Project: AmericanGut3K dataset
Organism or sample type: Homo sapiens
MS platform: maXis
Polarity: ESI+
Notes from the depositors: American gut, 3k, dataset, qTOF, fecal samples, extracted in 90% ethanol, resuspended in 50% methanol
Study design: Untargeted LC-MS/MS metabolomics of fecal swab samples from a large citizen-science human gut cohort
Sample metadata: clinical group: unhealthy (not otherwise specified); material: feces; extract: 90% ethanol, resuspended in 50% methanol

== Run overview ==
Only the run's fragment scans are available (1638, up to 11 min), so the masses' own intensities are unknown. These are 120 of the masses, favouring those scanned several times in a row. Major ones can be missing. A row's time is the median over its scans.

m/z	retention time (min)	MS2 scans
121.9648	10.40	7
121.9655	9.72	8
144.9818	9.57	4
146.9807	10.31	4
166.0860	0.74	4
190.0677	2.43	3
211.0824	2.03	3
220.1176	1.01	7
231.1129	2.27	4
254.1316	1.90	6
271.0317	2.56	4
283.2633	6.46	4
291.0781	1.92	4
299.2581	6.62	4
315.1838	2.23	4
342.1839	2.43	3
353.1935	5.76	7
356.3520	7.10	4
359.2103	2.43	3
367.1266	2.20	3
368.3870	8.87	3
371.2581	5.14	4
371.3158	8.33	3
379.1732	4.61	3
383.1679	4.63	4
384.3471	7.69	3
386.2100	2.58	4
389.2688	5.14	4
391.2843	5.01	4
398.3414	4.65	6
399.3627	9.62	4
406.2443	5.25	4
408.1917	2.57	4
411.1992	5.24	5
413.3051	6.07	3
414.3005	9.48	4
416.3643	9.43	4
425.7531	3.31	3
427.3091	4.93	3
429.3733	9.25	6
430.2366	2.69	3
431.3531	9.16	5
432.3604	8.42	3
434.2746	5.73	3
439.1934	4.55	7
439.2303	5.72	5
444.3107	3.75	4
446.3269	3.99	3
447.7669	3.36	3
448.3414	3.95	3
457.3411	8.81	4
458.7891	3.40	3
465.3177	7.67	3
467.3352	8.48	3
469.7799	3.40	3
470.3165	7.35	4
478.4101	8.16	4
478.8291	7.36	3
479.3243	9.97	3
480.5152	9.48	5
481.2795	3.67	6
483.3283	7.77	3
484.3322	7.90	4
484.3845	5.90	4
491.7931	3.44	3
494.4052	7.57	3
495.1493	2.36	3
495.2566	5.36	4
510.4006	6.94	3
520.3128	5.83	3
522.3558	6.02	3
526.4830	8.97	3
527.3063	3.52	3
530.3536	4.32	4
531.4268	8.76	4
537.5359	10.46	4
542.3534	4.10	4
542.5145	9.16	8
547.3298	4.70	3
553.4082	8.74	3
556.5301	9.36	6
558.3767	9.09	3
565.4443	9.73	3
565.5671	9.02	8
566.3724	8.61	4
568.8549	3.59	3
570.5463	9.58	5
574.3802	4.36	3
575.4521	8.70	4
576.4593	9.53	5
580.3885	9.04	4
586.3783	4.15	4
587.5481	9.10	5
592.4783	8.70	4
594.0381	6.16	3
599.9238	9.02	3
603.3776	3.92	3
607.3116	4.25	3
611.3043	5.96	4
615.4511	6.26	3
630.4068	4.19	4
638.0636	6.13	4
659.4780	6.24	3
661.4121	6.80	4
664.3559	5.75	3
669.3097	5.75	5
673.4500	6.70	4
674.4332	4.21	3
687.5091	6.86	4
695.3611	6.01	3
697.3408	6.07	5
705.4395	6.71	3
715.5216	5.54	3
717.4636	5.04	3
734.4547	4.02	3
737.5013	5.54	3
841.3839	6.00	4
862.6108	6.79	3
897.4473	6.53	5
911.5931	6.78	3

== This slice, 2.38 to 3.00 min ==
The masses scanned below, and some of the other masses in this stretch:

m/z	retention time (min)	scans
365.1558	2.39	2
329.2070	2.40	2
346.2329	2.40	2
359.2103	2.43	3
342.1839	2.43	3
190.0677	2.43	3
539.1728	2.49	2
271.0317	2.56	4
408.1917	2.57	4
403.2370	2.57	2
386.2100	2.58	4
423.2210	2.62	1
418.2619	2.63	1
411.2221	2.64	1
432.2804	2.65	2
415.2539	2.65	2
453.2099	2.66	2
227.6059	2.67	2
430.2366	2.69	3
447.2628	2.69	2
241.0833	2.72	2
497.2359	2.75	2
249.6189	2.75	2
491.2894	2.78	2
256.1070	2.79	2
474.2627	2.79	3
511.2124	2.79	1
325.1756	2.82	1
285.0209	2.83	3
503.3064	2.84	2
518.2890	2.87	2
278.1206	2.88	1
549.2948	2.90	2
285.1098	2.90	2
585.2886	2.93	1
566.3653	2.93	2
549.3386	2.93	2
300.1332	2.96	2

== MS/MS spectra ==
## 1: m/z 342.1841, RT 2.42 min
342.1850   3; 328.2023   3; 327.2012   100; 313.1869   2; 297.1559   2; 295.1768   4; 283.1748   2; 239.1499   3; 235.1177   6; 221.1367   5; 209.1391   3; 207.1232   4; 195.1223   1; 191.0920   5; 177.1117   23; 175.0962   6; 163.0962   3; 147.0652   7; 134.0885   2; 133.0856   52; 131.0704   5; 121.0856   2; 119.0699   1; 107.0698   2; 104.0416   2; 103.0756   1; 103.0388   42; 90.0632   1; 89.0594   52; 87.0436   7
Probably not a sample metabolite as such: magnesium adduct ion, MgC18H28N3S+.

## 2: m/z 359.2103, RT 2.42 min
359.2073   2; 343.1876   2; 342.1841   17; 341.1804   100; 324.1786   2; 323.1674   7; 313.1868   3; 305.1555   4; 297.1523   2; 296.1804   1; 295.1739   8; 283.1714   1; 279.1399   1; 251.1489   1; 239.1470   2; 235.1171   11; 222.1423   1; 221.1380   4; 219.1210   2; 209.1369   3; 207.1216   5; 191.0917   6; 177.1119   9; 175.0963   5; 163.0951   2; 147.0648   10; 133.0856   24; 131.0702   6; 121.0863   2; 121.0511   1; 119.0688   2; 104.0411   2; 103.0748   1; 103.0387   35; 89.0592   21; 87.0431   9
Probably not a sample metabolite as such: magnesium adduct ion, MgC17H35O4S+.

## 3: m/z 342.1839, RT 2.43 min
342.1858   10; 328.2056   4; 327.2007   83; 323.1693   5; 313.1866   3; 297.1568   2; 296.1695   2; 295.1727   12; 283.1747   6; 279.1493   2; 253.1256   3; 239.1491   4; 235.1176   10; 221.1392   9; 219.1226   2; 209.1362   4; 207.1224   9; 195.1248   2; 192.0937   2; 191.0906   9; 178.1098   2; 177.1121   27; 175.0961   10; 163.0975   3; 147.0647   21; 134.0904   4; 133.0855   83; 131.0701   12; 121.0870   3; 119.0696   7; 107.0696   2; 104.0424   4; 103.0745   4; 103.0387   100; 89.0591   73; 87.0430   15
Probably not a sample metabolite as such: magnesium adduct ion, MgC18H28N3S+.

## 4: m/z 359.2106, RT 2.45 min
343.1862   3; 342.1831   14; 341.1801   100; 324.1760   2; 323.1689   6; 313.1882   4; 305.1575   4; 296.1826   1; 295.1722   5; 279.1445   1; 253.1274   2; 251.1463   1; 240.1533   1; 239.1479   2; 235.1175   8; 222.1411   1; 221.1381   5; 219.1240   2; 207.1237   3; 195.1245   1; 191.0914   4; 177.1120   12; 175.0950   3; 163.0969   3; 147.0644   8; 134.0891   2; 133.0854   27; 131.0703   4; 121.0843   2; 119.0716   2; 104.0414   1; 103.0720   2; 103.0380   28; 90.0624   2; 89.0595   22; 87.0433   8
Probably not a sample metabolite as such: magnesium adduct ion, MgC17H35O4S+.

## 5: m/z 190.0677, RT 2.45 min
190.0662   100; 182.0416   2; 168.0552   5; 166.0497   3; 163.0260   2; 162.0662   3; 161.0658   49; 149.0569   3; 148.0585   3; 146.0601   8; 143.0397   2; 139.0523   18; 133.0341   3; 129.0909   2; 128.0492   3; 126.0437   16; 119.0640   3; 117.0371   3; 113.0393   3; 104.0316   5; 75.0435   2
By mass alone: 128.0492 C9H6N+, 113.0393 C9H5+.

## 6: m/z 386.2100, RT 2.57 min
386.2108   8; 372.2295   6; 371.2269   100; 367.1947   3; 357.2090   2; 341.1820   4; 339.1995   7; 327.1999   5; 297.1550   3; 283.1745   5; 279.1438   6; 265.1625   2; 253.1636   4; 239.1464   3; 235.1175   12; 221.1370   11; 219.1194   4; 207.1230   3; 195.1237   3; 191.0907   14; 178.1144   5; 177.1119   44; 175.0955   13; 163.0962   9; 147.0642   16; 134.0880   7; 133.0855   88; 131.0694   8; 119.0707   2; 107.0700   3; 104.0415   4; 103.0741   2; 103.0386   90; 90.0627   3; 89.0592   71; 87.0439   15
Probably not a sample metabolite as such: magnesium adduct ion, MgC13H34N2O9+.

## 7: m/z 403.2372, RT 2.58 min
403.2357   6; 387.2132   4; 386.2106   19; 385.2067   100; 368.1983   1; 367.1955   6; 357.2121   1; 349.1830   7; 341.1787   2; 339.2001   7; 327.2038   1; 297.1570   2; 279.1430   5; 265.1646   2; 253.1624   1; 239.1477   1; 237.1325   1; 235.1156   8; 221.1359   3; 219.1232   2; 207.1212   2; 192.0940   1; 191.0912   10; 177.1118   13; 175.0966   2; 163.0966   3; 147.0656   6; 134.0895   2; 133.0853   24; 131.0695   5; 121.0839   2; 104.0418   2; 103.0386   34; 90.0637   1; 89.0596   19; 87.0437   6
Probably not a sample metabolite as such: magnesium adduct ion, MgC14H36N4O6Na+.

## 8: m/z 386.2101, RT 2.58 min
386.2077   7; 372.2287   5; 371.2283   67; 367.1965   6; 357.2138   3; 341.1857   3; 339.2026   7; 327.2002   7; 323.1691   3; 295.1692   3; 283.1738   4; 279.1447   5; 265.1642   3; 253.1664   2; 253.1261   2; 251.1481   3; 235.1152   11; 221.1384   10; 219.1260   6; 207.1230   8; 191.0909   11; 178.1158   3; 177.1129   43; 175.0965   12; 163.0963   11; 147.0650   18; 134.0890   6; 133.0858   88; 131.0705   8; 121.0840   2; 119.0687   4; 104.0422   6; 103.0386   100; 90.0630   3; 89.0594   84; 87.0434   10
Probably not a sample metabolite as such: magnesium adduct ion, MgC13H34N2O9+.

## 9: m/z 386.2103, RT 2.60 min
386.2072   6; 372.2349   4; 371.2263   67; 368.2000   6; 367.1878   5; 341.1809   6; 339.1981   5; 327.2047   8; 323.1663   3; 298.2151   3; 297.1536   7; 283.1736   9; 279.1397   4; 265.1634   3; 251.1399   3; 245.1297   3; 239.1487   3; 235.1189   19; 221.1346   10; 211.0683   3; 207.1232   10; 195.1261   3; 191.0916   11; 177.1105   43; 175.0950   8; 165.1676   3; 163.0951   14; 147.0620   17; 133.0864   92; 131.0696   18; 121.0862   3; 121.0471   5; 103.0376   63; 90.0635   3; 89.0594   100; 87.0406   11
Probably not a sample metabolite as such: magnesium adduct ion, MgC13H34N2O9+.

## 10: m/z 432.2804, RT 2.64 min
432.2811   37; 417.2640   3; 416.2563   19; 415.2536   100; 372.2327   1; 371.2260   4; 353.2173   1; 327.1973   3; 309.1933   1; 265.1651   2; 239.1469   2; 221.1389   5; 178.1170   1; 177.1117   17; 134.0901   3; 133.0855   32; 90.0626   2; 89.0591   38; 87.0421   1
[M+NH4]+ of C18H38O10, probably Nonaethylene glycol, OCCOCCOCCOCCOCCOCCOCCOCCOCCO. Class: Organooxygen compounds.
Ranked candidates for C18H38O10 [M+NH4]+:
Nonaethylene glycol, OCCOCCOCCOCCOCCOCCOCCOCCOCCO (0.87)
none of these (0.13)
Annotated peaks:
432.2811: C18H42NO10+ (precursor)
415.2536: C18H39O10+ (NH3 lost)
221.1389: C10H21O5+ (*CCOCCOCCOCCOCCO)
89.0591: C4H9O2+ (*CCOCCO)

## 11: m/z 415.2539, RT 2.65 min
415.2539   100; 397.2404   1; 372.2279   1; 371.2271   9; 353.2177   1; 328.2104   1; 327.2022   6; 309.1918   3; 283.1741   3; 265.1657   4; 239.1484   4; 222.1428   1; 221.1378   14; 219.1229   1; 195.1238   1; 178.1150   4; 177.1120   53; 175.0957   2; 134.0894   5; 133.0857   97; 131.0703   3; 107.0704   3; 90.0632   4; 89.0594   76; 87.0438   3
Elutes with scan 10, and the two masses fit one molecule, C18H38O10, as [M+NH4]+ there and [M+H]+ here. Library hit: Nonaethylene glycol; C18H38O10; [M+H]+; OCCOCCOCCOCCOCCOCCOCCOCCOCCO. Compound class: Organic oxygen compounds > Organooxygen compounds.
Annotated peaks:
415.2539: C18H39O10+ (precursor)
397.2404: C18H37O9+ (H2O lost)
371.2271: C16H35O9+ (C2H4O lost)
353.2177: C16H33O8+ (*CCOCCOCCOCCOCCOCCOCCOCCO)
327.2022: C14H31O8+ (*OCCOCCOCCOCCOCCOCCOCCO)
309.1918: C14H29O7+ (*CCOCCOCCOCCOCCOCCOCCO)
283.1741: C12H27O7+ (*OCCOCCOCCOCCOCCOCCO)
265.1657: C12H25O6+ (*CCOCCOCCOCCOCCOCCO)
239.1484: C10H23O6+ (*OCCOCCOCCOCCOCCO)
221.1378: C10H21O5+ (*CCOCCOCCOCCOCCO)
219.1229: C10H19O5+
175.0957: C8H15O4+
131.0703: C6H11O3+
107.0704: C4H11O3+ (*OCCOCCO)
89.0594: C4H9O2+ (*CCOCCO)
87.0438: C4H7O2+

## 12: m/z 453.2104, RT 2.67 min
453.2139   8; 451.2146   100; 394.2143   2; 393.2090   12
Comes out with scan 10, and together they fit one molecule, C18H38O10, as [M+NH4]+ there and [M+K]+ here. That would make the ion C18H38KO10+.

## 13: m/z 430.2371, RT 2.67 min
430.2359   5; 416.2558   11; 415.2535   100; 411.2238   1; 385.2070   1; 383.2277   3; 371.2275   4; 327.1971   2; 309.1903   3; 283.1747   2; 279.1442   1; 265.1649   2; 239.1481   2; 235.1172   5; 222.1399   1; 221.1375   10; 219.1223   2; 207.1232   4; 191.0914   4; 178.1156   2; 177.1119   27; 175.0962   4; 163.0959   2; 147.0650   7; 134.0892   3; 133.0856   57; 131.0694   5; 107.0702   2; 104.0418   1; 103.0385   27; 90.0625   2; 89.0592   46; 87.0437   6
By mass alone: 103.0385 C4H7O3+, 89.0592 C4H9O2+, 87.0437 C4H7O2+.

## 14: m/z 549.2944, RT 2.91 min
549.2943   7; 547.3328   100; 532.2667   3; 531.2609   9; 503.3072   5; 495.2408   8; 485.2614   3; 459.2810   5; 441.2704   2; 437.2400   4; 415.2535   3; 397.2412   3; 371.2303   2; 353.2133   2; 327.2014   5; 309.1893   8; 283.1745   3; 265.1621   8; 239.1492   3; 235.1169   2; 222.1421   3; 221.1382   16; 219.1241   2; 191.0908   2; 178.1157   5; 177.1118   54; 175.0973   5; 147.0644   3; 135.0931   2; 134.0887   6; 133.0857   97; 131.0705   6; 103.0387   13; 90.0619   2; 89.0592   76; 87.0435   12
By mass alone: 131.0705 C6H11O3+, 103.0387 C4H7O3+, 89.0592 C4H9O2+, 87.0435 C4H7O2+.

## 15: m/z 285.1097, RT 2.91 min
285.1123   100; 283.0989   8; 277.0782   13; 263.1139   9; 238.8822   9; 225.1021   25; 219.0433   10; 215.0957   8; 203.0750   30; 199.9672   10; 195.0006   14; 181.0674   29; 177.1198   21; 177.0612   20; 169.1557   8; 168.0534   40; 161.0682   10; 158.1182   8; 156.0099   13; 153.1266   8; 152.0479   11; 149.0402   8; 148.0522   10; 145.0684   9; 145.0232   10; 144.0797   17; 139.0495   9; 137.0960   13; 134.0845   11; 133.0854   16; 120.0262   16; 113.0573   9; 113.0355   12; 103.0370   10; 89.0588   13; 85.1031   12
By mass alone: 158.1182 C8H16NO2+, 144.0797 C10H10N+, 139.0495 C6H7N2O2+, 89.0588 C4H9O2+.

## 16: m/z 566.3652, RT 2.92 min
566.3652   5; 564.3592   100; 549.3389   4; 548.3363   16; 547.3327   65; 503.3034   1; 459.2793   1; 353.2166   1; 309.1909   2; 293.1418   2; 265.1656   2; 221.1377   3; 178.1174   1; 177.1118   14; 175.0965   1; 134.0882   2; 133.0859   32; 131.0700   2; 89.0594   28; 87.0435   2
By mass alone: 89.0594 C4H9O2+.

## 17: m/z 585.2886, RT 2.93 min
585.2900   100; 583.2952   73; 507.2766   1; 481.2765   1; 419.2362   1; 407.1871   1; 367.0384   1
Best ion formula, uncertain: C24H50KO13+. A better scan would help confirm this.

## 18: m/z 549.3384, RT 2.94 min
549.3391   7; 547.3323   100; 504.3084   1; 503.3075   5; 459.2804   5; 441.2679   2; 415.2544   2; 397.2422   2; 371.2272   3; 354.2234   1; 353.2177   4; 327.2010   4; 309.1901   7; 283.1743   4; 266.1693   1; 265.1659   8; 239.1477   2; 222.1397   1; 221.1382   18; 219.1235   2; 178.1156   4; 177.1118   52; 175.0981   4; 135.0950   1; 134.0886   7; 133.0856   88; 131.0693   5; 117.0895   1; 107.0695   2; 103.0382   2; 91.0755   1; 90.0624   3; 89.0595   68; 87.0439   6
By mass alone: 89.0595 C4H9O2+, 87.0439 C4H7O2+.

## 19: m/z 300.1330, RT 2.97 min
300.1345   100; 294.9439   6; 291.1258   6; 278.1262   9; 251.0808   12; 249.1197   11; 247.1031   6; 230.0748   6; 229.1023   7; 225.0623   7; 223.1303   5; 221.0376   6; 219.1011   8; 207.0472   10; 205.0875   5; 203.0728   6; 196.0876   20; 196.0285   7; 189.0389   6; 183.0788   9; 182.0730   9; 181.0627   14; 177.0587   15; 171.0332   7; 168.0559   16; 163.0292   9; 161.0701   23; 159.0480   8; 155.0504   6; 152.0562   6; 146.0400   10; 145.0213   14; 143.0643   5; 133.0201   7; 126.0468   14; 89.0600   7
Best ion formula, uncertain: C16H18N3O3+. A better scan would help confirm this.

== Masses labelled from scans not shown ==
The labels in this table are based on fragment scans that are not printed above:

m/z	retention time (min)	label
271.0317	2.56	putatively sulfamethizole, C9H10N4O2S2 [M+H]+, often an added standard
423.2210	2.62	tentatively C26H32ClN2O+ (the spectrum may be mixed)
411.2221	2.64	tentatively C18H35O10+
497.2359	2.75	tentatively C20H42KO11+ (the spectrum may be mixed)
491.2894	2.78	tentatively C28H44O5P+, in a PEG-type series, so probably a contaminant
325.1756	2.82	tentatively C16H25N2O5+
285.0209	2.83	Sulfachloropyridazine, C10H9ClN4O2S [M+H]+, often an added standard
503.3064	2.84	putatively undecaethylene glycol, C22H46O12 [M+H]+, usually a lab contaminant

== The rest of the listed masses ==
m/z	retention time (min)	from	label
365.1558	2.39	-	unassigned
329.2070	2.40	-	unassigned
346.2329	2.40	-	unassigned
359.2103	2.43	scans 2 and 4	probably a magnesium adduct ion, in a PEG-type series, so probably a contaminant
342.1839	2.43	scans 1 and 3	probably a magnesium adduct ion, in a PEG-type series, so probably a contaminant
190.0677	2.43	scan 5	unassigned
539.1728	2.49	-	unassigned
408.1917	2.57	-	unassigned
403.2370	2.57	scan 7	probably a magnesium adduct ion, in a PEG-type series, so probably a contaminant
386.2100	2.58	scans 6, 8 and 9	probably a magnesium adduct ion, in a PEG-type series, so probably a contaminant
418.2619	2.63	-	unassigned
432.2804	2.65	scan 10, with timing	probably [M+NH4]+ of the molecule that gives 415.2539 (putatively Nonaethylene glycol), usually a lab contaminant
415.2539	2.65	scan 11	putatively Nonaethylene glycol, C18H38O10 [M+H]+, usually a lab contaminant
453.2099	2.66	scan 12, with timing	probably [M+K]+ of the molecule that gives 415.2539 (putatively Nonaethylene glycol), usually a lab contaminant
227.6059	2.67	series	probably an ethoxylated polymer, in a series with steps of C2H4O
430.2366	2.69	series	probably an ethoxylated polymer, in a series with steps of C2H4O
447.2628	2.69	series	probably an ethoxylated polymer, in a series with steps of C2H4O
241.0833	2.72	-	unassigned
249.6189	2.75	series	probably an ethoxylated polymer, in a series with steps of C2H4O
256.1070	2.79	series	probably an ethoxylated polymer, in a series with steps of C2H4O
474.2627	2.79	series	probably an ethoxylated polymer, in a series with steps of C2H4O
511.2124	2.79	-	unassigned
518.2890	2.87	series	probably an ethoxylated polymer, in a series with steps of C2H4O
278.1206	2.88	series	probably an ethoxylated polymer, in a series with steps of C2H4O
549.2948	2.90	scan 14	unassigned
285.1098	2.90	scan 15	unassigned
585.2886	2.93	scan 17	tentatively C24H50KO13+
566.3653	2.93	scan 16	unassigned
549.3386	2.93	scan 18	unassigned
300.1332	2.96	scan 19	tentatively C16H18N3O3+

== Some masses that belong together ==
- At 2.65 min, 3 masses probably come from one molecule, putatively Nonaethylene glycol (C18H38O10), usually a lab contaminant: 415.2539 [M+H]+, 432.2804 [M+NH4]+ and 453.2099 [M+K]+.